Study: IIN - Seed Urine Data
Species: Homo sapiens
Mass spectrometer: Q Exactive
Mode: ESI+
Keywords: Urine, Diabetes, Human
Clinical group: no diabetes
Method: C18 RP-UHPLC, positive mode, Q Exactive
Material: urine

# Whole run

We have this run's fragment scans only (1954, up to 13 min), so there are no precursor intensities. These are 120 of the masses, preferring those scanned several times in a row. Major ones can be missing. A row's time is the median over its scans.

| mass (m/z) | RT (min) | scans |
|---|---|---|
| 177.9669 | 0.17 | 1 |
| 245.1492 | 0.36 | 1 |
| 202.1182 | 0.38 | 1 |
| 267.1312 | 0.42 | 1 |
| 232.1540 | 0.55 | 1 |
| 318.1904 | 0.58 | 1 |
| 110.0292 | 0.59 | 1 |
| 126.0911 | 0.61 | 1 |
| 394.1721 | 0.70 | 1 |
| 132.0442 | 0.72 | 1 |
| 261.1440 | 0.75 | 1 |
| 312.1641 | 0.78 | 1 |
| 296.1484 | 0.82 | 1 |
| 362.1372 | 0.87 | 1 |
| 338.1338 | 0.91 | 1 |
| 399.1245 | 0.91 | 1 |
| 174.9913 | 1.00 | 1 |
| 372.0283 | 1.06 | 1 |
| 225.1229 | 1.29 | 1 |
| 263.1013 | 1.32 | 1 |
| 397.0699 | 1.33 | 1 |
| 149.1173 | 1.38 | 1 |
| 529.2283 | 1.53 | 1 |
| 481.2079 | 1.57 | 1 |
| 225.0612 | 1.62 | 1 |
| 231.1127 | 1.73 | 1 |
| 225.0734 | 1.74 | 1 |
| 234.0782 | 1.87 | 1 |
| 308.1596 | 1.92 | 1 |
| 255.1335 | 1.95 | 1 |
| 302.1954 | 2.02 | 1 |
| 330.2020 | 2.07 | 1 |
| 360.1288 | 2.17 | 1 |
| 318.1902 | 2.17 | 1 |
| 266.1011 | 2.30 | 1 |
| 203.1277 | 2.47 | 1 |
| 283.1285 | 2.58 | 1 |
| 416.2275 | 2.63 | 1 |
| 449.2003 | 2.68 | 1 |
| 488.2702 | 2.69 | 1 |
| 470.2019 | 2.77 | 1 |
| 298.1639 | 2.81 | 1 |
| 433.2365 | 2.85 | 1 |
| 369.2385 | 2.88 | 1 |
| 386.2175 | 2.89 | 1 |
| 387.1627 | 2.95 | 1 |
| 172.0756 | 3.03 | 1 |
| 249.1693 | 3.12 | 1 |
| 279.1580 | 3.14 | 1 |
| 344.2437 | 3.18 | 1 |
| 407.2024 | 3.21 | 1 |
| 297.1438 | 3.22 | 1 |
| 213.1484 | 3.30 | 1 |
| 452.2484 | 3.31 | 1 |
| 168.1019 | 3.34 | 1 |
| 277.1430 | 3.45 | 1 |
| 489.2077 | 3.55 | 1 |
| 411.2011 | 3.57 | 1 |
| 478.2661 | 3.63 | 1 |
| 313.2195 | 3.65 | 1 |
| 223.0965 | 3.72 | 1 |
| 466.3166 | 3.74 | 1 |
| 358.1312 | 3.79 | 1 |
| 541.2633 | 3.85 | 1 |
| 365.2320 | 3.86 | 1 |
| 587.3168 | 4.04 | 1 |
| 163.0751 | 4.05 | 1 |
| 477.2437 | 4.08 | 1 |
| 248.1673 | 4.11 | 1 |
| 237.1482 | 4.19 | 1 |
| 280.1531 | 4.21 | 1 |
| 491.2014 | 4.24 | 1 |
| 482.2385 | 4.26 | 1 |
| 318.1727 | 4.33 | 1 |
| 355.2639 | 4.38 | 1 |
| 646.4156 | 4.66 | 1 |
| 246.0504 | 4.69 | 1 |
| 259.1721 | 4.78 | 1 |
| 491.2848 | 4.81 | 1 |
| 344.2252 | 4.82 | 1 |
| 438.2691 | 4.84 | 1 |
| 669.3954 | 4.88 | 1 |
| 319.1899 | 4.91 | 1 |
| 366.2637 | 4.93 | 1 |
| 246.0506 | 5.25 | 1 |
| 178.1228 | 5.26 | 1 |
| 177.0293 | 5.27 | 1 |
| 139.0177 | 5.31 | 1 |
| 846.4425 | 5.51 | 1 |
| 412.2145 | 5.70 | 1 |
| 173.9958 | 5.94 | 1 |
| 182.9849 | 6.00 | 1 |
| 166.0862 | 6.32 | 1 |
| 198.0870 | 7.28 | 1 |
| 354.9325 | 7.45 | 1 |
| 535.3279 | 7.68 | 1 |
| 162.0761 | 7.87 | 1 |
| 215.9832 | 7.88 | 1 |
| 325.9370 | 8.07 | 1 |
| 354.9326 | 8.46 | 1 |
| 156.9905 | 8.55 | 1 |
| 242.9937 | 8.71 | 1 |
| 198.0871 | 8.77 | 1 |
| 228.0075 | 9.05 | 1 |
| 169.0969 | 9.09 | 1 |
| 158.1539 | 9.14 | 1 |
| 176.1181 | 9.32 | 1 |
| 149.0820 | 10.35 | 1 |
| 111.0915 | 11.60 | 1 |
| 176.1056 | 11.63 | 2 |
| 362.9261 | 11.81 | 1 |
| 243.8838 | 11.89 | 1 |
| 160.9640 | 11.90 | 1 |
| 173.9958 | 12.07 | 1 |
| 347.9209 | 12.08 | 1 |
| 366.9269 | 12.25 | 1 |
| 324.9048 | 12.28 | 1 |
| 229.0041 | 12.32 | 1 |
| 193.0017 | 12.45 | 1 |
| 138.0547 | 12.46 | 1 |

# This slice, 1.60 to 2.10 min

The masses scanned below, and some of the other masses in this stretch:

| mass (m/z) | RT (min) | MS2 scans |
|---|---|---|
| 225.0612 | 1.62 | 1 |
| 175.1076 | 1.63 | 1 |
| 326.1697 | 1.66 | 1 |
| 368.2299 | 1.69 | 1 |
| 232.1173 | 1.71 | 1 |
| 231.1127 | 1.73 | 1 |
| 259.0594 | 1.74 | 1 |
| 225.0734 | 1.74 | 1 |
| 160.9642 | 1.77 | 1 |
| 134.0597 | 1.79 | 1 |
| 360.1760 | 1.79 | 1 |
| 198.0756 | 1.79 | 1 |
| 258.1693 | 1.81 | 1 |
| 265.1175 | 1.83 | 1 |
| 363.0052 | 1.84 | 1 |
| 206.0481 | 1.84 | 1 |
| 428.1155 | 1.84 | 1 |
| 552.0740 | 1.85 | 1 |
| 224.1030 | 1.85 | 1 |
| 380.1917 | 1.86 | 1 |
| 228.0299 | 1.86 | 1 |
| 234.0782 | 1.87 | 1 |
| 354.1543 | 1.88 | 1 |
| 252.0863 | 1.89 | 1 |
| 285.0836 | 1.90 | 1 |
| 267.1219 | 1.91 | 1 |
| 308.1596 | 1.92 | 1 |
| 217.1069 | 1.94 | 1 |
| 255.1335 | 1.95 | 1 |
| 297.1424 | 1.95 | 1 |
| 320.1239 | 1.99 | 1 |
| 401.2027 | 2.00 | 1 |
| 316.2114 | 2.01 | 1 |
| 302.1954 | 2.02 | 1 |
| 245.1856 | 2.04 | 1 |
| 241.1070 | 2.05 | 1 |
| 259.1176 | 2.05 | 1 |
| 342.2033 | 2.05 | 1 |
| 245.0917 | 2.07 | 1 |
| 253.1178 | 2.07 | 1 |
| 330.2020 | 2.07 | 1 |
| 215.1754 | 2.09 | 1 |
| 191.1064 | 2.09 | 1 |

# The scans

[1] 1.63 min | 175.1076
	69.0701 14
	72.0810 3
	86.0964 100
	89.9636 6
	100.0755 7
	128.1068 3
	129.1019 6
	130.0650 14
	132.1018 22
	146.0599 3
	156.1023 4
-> Likely formula C7H14N2O3 ([M+H]+, ion C7H15N2O3+). Confidence 0.95. Likely class: Carboxylic acids and derivatives.
Annotated peaks: 132.1018 C6H14NO2+ (HNCO lost) | 129.1019 C6H13N2O+ (CH2O2 lost) | 100.0755 C5H10NO+ (C2H5NO2 lost) | 86.0964 C5H12N+ (C2H3NO3 lost) | 69.0701 C5H9+
Candidates for C7H14N2O3 [M+H]+, with the chance of each: 2-(carbamoylamino)-3-methylpentanoic acid, CCC(C)C(NC(N)=O)C(=O)O: 40% | CC(C)CC(NC(N)=O)C(=O)O: 4% | other: 56%

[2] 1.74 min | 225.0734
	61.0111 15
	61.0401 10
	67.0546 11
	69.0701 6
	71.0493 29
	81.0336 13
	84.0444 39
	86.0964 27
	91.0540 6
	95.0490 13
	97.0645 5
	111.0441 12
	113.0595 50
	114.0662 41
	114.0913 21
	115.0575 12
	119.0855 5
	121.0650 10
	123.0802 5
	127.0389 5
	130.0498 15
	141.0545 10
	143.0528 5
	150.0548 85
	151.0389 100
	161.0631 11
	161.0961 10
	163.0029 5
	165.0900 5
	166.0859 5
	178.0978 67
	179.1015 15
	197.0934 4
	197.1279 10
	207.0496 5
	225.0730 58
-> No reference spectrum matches. Formula: undetermined. Low-mass fragments fit 141.0545 C7H9O3+, 130.0498 C5H8NO3+, 127.0389 C6H7O3+, 114.0662 C4H8N3O+, 111.0441 C6H7O2+, 95.0490 C6H7O+, 84.0444 C4H6NO+, 81.0336 C5H5O+, 71.0493 C4H7O+, 69.0701 C5H9+, 67.0546 C5H7+. Commonly read as 84.0444 (glutamate or glutamine fragment), though other structures fit.

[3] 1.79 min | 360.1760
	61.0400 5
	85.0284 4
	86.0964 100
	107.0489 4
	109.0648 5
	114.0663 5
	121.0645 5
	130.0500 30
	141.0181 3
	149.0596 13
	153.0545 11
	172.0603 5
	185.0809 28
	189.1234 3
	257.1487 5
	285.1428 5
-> Likely formula C15H25N3O7 ([M+H]+, ion C15H26N3O7+). Confidence 0.94.
Annotated peaks: 257.1487 C12H21N2O4+ | 185.0809 C9H13O4+ | 172.0603 C7H10NO4+ | 153.0545 C8H9O3+ | 149.0596 C9H9O2+ | 130.0500 C5H8NO3+ | 121.0645 C8H9O+ | 114.0663 C4H8N3O+ | 109.0648 C7H9O+ | 86.0964 C5H12N+ | 85.0284 C4H5O2+
Candidates for C15H25N3O7 [M+H]+, with the chance of each: CC(=O)NC(CCC(=O)NC(CC(C)C)C(=O)NCC(=O)O)C(=O)O (in silico): 12% | other: 88%

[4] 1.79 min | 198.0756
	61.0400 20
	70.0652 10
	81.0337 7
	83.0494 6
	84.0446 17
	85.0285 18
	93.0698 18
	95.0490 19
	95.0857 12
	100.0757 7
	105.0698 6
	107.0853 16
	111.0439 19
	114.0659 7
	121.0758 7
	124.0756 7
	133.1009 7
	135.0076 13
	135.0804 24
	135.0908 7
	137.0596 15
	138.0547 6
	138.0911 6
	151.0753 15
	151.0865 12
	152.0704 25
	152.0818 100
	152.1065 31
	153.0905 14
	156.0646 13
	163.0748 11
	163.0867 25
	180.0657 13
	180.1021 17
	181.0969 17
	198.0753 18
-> Best ion formula, uncertain: C9H12NO4+.

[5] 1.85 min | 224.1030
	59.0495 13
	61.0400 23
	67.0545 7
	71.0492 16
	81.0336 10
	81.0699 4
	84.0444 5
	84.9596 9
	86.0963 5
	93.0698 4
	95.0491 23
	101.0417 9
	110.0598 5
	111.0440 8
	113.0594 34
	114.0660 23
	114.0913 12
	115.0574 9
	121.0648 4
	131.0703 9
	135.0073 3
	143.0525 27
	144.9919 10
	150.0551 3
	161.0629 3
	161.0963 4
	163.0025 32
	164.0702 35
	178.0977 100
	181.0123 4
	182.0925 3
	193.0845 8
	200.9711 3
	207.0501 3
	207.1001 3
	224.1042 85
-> Best ion formula, uncertain: C10H14N3O3+. Confidence 0.63.
Annotated peaks: 224.1042 C10H14N3O3+ (precursor) | 178.0977 C9H12N3O+ (CH2O2 lost) | 164.0702 C9H10NO2+ (CH4N2O lost) | 131.0703 C6H11O3+ (C4H3N3 lost) | 114.0913 C6H12NO+ | 114.0660 C4H8N3O+ | 113.0594 C6H9O2+ | 111.0440 C6H7O2+ | 110.0598 C6H8NO+ | 95.0491 C6H7O+ | 93.0698 C7H9+ | 84.0444 C4H6NO+ | 81.0699 C6H9+ | 81.0336 C5H5O+ | 71.0492 C4H7O+ | 67.0545 C5H7+ | 59.0495 C3H7O+

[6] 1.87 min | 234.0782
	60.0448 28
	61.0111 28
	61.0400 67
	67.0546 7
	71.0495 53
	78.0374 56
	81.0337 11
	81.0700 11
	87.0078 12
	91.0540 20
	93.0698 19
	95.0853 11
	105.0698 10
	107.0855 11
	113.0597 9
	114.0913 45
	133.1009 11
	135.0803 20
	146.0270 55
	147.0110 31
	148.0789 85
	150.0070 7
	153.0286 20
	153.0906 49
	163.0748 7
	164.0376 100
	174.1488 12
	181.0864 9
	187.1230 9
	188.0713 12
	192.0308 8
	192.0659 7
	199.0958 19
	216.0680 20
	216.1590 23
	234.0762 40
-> Likely formula C9H15NO4S ([M+H]+, ion C9H16NO4S+). Confidence 0.94. Likely class: Fatty Acyls.
Annotated peaks: 216.0680 C9H14NO3S+ (H2O lost) | 164.0376 C5H10NO3S+ (C4H6O lost) | 153.0906 C9H13O2+ (H3NO2S lost) | 148.0789 C6H14NOS+ (C3H2O3 lost) | 147.0110 C5H7O3S+ (C4H9NO lost) | 146.0270 C5H8NO2S+ (C4H8O2 lost) | 135.0803 C9H11O+ | 114.0913 C6H12NO+ | 113.0597 C6H9O2+ | 107.0855 C8H11+ | 105.0698 C8H9+ | 95.0853 C7H11+ | 93.0698 C7H9+ | 91.0540 C7H7+ | 87.0078 C3H3O3+ | 81.0700 C6H9+ | 81.0337 C5H5O+ | 78.0374 C2H8NS+ | 71.0495 C4H7O+ | 67.0546 C5H7+ | 61.0111 C2H5S+ | 60.0448 C2H6NO+
Candidates for C9H15NO4S [M+H]+, with the chance of each: CC(C)C(=O)NCCSC(=O)CC(=O)O: 26% | CCCC(=O)NCCSC(=O)CC(=O)O (in silico): 3% | other: 71%

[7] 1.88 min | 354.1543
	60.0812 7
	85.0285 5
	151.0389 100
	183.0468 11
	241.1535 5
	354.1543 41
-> Composition C17H24NO7+; not identified further. Confidence 0.98.
Annotated peaks: 354.1543 C17H24NO7+ (precursor) | 151.0389 C8H7O3+ | 85.0285 C4H5O2+ | 60.0812 C3H10N+

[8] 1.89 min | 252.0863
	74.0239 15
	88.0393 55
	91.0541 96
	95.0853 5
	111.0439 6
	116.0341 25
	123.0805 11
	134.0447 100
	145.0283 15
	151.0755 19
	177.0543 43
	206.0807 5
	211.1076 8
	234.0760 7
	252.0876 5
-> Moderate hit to Phenylacetylaspartic acid, O=C(O)CC(NC(=O)Cc1ccccc1)C(=O)O; C12H13NO5 as [M+H]+. The formula is firmer than the structure. Belongs to Organic acids and derivatives / Carboxylic acids and derivatives.
Annotated peaks: 252.0876 C12H14NO5+ (precursor) | 234.0760 C12H12NO4+ (H2O lost) | 206.0807 C11H12NO3+ (CH2O2 lost) | 134.0447 C4H8NO4+ | 116.0341 C4H6NO3+ | 91.0541 C7H7+ | 88.0393 C3H6NO2+ | 74.0239 C2H4NO2+

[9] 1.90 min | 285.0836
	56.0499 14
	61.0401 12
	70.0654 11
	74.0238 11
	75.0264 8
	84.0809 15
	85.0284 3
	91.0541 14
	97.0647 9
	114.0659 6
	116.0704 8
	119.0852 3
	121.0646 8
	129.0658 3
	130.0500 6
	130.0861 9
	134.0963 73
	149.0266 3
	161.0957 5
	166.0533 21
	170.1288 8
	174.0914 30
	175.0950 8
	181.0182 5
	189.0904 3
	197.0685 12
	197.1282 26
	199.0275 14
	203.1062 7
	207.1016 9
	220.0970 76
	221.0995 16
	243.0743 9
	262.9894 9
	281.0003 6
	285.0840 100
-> Likely formula C13H14N2O4 ([M+Na]+, ion C13H14N2NaO4+). Confidence 0.91. Likely class: Indoles and derivatives. Another ion of the same compound would help confirm this.
Annotated peaks: 285.0840 C13H14N2NaO4+ (precursor) | 243.0743 C11H12N2NaO3+ (C2H2O lost) | 220.0970 C12H14NO3+ (CNNaO lost) | 197.0685 C10H10N2NaO+ (C3H4O3 lost) | 174.0914 C11H12NO+ | 166.0533 C11H6N2+• | 161.0957 C11H13O+ | 134.0963 C9H12N+ | 130.0500 C5H8NO3+ | 129.0658 C5H9N2O2+ | 121.0646 C8H9O+ | 116.0704 C5H10NO2+ | 97.0647 C6H9O+ | 91.0541 C7H7+ | 85.0284 C4H5O2+ | 84.0809 C5H10N+ | 74.0238 C2H4NO2+ | 70.0654 C4H8N+ | 56.0499 C3H6N+

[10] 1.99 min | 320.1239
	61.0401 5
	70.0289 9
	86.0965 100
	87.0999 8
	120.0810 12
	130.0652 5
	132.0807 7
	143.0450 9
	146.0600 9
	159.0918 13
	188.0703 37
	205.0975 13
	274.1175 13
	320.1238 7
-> Likely formula C15H17N3O5 ([M+H]+, ion C15H18N3O5+). Confidence 0.96. Likely class: Carboxylic acids and derivatives.
Annotated peaks: 320.1238 C15H18N3O5+ (precursor) | 274.1175 C14H16N3O3+ (CH2O2 lost) | 205.0975 C11H13N2O2+ | 188.0703 C11H10NO2+ | 159.0918 C10H11N2+ | 146.0600 C9H8NO+ | 143.0450 C5H7N2O3+ | 132.0807 C9H10N+ | 130.0652 C9H8N+ | 120.0810 C8H10N+ | 86.0965 C5H12N+ | 70.0289 C3H4NO+
Candidates for C15H17N3O5 [M+H]+, with the chance of each: aspartyltryptophan, NC(CC(=O)O)C(=O)NC(Cc1c[nH]c2ccccc12)C(=O)O: 44% | other: 56%

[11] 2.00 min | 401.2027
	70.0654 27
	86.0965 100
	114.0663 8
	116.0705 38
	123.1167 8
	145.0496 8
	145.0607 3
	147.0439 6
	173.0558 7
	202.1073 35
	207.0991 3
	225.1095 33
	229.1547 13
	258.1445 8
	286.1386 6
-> Likely formula C17H28N4O7 ([M+H]+, ion C17H29N4O7+). Confidence 0.99. Likely class: Carboxylic acids and derivatives.
Annotated peaks: 286.1386 C12H20N3O5+ | 258.1445 C11H20N3O4+ | 229.1547 C11H21N2O3+ | 202.1073 C9H16NO4+ | 173.0558 C6H9N2O4+ | 147.0439 C9H7O2+ | 145.0496 C6H9O4+ | 123.1167 C9H15+ | 116.0705 C5H10NO2+ | 114.0663 C4H8N3O+ | 86.0965 C5H12N+ | 70.0654 C4H8N+

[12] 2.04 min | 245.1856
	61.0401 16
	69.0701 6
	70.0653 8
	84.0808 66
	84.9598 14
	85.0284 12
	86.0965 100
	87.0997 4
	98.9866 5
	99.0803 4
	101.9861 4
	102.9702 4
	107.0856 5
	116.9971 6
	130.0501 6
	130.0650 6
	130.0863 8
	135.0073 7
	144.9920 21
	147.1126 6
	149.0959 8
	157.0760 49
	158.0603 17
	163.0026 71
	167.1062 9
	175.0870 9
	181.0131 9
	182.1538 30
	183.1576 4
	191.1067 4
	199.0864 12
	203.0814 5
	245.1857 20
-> Likely formula C12H24N2O3 ([M+H]+, ion C12H25N2O3+). Confidence 0.94. Likely class: Carboxylic acids and derivatives.
Annotated peaks: 245.1857 C12H25N2O3+ (precursor) | 182.1538 C11H20NO+ (CH5NO2 lost) | 167.1062 C10H15O2+ | 149.0959 C10H13O+ | 147.1126 C6H15N2O2+ (C6H10O lost) | 130.0863 C6H12NO2+ | 130.0650 C9H8N+ | 130.0501 C5H8NO3+ | 107.0856 C8H11+ | 86.0965 C5H12N+ | 85.0284 C4H5O2+ | 84.0808 C5H10N+ | 70.0653 C4H8N+ | 69.0701 C5H9+

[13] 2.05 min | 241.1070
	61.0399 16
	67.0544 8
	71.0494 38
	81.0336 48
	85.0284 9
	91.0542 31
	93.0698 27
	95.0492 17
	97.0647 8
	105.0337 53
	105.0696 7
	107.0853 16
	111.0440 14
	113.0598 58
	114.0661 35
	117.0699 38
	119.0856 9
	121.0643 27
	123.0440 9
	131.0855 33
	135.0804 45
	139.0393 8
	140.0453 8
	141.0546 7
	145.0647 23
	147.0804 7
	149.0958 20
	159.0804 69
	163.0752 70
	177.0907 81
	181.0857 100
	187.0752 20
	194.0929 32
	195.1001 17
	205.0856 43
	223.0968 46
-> Composition C12H17O5+; not identified further. Confidence 1.00.
Annotated peaks: 223.0968 C12H15O4+ (H2O lost) | 205.0856 C12H13O3+ (2 H2O lost) | 194.0929 C11H14O3+• | 187.0752 C12H11O2+ (3 H2O lost) | 181.0857 C10H13O3+ (C2H4O2 lost) | 177.0907 C11H13O2+ (CH2O2 + H2O lost) | 163.0752 C10H11O2+ (C2H6O3 lost) | 159.0804 C11H11O+ | 149.0958 C10H13O+ (C2H4O4 lost) | 147.0804 C10H11O+ (C2H6O4 lost) | 145.0647 C10H9O+ | 141.0546 C7H9O3+ | 139.0393 C7H7O3+ | 135.0804 C9H11O+ | 131.0855 C10H11+ | 123.0440 C7H7O2+ | 121.0643 C8H9O+ | 119.0856 C9H11+ | 117.0699 C9H9+ | 113.0598 C6H9O2+ | 111.0440 C6H7O2+ | 107.0853 C8H11+ | 105.0696 C8H9+ | 105.0337 C7H5O+ | 97.0647 C6H9O+ | 95.0492 C6H7O+ | 93.0698 C7H9+ | 91.0542 C7H7+ | 85.0284 C4H5O2+ | 81.0336 C5H5O+ | 71.0494 C4H7O+ | 67.0544 C5H7+

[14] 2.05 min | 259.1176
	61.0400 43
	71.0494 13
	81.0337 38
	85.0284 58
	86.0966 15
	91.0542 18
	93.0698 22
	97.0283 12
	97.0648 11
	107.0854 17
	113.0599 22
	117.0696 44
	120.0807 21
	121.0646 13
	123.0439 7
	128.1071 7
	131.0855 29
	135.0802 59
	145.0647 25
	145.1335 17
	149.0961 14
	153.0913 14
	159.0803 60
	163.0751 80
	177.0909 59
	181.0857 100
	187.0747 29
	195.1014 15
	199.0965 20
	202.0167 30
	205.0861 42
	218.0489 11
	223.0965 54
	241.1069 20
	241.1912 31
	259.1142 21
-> Formula only (level 4): C12H18O6, [M+H]+.
Annotated peaks: 241.1069 C12H17O5+ (H2O lost) | 223.0965 C12H15O4+ (2 H2O lost) | 205.0861 C12H13O3+ (3 H2O lost) | 199.0965 C10H15O4+ (C2H4O2 lost) | 195.1014 C11H15O3+ (CH2O2 + H2O lost) | 187.0747 C12H11O2+ | 181.0857 C10H13O3+ (C2H6O3 lost) | 177.0909 C11H13O2+ | 163.0751 C10H11O2+ | 159.0803 C11H11O+ | 153.0913 C9H13O2+ | 149.0961 C10H13O+ | 145.0647 C10H9O+ | 135.0802 C9H11O+ | 131.0855 C10H11+ | 123.0439 C7H7O2+ | 121.0646 C8H9O+ | 117.0696 C9H9+ | 113.0599 C6H9O2+ | 107.0854 C8H11+ | 97.0648 C6H9O+ | 97.0283 C5H5O2+ | 93.0698 C7H9+ | 91.0542 C7H7+ | 85.0284 C4H5O2+ | 81.0337 C5H5O+ | 71.0494 C4H7O+

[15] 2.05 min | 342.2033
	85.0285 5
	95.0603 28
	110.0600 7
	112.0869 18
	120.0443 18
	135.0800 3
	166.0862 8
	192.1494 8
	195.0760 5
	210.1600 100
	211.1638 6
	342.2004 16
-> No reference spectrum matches. Ranked ion formulas (unconfirmed): C16H28N3O5+, score 0.09. Low-mass fragments fit 112.0869 C5H10N3+, 110.0600 C6H8NO+, 95.0603 C5H7N2+, 85.0285 C4H5O2+.

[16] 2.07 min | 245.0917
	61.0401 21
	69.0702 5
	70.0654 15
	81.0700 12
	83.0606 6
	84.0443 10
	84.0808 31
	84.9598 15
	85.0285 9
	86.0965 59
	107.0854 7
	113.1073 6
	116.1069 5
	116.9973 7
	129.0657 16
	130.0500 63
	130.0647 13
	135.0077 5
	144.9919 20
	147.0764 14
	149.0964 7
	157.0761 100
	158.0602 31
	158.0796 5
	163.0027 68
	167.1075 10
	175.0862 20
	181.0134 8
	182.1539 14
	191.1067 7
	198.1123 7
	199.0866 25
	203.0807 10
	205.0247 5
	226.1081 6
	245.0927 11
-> Composition C13H13N2O3+; not identified further. Confidence 0.93.
Annotated peaks: 245.0927 C13H13N2O3+ (precursor) | 203.0807 C11H11N2O2+ (C2H2O lost) | 199.0866 C12H11N2O+ (CH2O2 lost) | 175.0862 C10H11N2O+ (C3H2O2 lost) | 158.0602 C10H8NO+ (C3H5NO2 lost) | 157.0761 C10H9N2+ (C3H4O3 lost) | 149.0964 C10H13O+ (C3N2O2 lost) | 130.0647 C9H8N+ | 130.0500 C5H8NO3+ | 129.0657 C5H9N2O2+ | 85.0285 C4H5O2+ | 84.0443 C4H6NO+ | 83.0606 C4H7N2+ | 81.0700 C6H9+ | 70.0654 C4H8N+ | 69.0702 C5H9+

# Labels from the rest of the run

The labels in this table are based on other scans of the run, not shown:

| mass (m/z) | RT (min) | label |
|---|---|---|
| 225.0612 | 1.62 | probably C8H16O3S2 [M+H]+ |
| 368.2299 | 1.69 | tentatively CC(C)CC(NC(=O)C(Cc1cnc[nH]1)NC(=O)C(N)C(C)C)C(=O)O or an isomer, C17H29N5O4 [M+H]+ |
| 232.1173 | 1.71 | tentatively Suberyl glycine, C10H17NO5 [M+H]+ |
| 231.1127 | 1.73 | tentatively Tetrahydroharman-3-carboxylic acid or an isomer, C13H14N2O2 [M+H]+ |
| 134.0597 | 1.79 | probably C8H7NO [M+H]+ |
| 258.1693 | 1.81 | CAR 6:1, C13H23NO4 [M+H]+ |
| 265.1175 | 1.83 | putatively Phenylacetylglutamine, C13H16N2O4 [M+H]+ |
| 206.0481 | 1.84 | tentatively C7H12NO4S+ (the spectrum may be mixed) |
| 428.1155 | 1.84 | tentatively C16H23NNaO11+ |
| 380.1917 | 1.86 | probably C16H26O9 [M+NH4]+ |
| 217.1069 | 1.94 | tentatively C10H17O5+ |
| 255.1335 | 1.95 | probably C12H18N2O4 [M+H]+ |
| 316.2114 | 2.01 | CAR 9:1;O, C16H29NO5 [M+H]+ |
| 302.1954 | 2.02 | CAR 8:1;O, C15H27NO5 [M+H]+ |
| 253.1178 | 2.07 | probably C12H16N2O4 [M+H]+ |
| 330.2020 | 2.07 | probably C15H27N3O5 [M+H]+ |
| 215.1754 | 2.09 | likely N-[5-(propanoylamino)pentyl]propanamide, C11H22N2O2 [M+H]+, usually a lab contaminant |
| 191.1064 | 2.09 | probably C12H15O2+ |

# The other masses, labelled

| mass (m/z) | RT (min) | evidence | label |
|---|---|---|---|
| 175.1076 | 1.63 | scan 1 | probably C7H14N2O3 [M+H]+ |
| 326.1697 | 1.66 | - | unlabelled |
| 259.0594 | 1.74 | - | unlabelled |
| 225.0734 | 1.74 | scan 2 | unlabelled |
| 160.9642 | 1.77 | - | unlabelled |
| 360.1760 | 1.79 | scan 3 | probably C15H25N3O7 [M+H]+ |
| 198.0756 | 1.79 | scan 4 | tentatively C9H12NO4+ |
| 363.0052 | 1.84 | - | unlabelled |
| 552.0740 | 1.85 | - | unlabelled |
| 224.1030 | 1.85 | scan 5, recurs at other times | tentatively C10H14N3O3+ (perhaps background, or a peak's tail) |
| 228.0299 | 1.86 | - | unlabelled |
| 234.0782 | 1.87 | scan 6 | probably C9H15NO4S [M+H]+ |
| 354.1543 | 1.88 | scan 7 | C17H24NO7+ |
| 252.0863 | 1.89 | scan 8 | tentatively Phenylacetylaspartic acid or an isomer, C12H13NO5 [M+H]+ |
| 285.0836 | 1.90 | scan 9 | probably C13H14N2O4 [M+Na]+ |
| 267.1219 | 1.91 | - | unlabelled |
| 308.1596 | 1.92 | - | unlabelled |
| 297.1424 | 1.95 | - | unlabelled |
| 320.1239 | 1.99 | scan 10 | probably C15H17N3O5 [M+H]+ |
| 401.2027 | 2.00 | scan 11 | probably C17H28N4O7 [M+H]+ |
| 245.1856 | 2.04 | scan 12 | probably C12H24N2O3 [M+H]+ |
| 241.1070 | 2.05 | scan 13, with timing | probably [M+H-H2O]+ of the molecule that gives 259.1176 (C12H18O6) |
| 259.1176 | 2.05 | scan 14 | probably C12H18O6 [M+H]+ |
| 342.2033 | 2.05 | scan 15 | unlabelled |
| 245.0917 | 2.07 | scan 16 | C13H13N2O3+ |

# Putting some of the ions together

- At 2.05 min, 2 masses probably come from one molecule, C12H18O6: 259.1176 [M+H]+ and 241.1070 [M+H-H2O]+.